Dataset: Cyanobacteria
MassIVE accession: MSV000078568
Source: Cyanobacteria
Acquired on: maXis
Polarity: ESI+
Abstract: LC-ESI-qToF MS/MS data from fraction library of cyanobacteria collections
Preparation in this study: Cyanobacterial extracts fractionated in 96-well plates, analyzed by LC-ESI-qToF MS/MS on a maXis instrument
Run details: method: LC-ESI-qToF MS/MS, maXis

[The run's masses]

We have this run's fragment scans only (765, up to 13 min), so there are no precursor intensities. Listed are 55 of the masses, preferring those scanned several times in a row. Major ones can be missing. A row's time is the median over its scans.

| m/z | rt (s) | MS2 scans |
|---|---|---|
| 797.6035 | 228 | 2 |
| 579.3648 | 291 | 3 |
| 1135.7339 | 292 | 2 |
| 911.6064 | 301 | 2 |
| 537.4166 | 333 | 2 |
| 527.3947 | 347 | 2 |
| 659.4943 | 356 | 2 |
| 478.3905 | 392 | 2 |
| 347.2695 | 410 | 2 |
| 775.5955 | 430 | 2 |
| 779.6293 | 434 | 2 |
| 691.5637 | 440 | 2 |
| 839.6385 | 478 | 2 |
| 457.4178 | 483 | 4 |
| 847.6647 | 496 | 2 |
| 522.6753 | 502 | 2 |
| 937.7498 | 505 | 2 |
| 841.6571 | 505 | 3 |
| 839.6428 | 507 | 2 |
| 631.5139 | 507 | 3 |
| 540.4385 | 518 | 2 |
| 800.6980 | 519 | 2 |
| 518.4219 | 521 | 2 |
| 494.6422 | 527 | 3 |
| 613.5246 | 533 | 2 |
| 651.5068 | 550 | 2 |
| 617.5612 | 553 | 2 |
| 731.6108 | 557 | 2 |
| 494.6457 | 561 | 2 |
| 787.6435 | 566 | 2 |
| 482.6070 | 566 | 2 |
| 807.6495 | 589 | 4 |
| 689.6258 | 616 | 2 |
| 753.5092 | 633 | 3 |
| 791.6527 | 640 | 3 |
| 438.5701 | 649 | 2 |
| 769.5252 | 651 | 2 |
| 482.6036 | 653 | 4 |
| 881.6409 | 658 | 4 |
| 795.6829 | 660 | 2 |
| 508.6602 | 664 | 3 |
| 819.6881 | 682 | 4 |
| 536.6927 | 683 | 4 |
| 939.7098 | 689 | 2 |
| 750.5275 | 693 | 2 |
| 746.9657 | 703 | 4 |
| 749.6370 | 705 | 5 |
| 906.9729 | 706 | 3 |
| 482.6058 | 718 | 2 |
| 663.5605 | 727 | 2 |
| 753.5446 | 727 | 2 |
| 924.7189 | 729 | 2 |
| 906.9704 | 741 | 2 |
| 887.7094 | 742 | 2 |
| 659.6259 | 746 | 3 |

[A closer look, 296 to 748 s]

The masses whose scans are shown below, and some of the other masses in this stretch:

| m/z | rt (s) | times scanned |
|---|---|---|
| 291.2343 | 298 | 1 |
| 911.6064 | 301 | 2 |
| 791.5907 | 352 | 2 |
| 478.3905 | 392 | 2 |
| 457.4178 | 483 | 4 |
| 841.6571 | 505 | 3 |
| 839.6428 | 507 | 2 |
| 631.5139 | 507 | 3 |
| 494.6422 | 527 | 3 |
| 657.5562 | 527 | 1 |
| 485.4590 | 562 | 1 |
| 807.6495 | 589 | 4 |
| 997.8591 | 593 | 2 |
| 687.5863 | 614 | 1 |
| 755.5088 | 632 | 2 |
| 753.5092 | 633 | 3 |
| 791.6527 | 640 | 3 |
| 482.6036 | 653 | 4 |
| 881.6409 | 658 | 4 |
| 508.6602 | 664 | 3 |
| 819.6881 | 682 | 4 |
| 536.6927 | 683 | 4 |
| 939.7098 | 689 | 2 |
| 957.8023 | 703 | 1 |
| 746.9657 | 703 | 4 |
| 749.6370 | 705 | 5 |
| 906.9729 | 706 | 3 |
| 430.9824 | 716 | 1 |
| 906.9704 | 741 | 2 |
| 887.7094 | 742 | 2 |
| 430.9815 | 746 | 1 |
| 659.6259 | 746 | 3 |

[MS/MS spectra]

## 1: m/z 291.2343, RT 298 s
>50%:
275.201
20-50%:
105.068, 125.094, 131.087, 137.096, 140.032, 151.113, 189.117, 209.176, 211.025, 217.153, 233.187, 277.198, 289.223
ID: Ion formula probably C19H31O2+.

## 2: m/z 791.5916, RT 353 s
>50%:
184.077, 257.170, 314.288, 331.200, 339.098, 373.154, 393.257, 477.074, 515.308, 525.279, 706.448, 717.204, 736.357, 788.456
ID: A weak lead: PC 34:2;O, C42H80NO9P, [M+NH4]+.

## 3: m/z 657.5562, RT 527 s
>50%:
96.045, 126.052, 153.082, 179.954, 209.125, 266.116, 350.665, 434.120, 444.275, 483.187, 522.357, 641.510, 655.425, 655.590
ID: Ion formula probably C38H74NO7+. The selected precursor is its M+1 isotope peak.

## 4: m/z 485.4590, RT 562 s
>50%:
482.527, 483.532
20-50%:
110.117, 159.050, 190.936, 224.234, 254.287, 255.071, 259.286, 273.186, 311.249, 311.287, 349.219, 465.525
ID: Ion formula probably C30H61O4+. Another ion of the same compound would help confirm this.

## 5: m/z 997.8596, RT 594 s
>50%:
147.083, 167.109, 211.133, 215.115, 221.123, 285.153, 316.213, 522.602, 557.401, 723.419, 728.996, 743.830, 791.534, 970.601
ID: Ion formula probably C67H113O5+.

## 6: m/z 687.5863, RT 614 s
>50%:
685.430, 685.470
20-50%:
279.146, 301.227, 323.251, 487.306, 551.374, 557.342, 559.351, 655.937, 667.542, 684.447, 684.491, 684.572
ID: Ion formula probably C42H80NaO5+. Another ion of the same compound would help confirm this. Much of the strong signal is not assigned to this ion.

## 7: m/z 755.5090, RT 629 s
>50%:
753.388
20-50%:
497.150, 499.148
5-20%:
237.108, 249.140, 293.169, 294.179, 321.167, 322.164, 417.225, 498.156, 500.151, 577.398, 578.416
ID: Ion formula probably C40H76KO10+. Another ion of the same compound would help confirm this. Much of the strong signal is not assigned to this ion.

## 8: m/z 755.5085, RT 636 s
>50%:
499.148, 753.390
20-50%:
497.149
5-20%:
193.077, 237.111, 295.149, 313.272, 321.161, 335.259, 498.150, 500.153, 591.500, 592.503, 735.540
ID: Ion formula probably C40H76KO10+. Another ion of the same compound would help confirm this. Much of the strong signal is not assigned to this ion.

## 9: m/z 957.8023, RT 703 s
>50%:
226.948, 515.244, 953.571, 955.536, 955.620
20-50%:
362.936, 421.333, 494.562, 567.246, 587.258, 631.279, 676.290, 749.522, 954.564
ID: Ion formula probably C63H105O6+. Another ion of the same compound would help confirm this. Much of the strong signal is not assigned to this ion.

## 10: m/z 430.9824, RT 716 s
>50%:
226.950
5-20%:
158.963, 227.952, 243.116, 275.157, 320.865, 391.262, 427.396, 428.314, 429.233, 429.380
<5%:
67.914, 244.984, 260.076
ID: Likely inorganic or metal-containing ion. Confidence 0.80.

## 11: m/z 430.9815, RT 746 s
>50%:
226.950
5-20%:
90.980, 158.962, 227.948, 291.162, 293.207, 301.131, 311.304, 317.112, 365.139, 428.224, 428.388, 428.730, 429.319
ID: Likely inorganic or metal-containing ion. A better scan would help confirm this. Confidence 0.71.

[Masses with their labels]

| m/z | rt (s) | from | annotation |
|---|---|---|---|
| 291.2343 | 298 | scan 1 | tentatively C19H31O2+ |
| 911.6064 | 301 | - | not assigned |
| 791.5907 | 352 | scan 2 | tentatively PC 34:2;O, C42H80NO9P [M+NH4]+ |
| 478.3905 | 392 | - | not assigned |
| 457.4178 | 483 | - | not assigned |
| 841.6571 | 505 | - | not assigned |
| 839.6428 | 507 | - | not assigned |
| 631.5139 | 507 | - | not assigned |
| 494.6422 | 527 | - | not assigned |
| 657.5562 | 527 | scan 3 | perhaps an isotope peak of C38H74NO7+ |
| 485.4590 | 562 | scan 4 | tentatively C30H61O4+ |
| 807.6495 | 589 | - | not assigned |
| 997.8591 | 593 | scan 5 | tentatively C67H113O5+ |
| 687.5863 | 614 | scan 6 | tentatively C42H80NaO5+ (the spectrum may be mixed) |
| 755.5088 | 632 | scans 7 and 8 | tentatively C40H76KO10+ (the spectrum may be mixed) |
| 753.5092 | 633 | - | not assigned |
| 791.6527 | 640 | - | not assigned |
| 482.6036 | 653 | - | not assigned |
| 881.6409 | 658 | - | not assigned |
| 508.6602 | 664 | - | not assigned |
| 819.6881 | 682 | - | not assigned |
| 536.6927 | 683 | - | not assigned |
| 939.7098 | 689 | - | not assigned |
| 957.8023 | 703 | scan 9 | tentatively C63H105O6+ (the spectrum may be mixed) |
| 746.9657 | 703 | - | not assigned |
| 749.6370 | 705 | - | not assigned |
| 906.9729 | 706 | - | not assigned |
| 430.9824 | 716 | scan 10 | probably an inorganic or metal-containing ion |
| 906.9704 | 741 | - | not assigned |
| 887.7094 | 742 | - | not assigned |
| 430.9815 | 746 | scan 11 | probably an inorganic or metal-containing ion |
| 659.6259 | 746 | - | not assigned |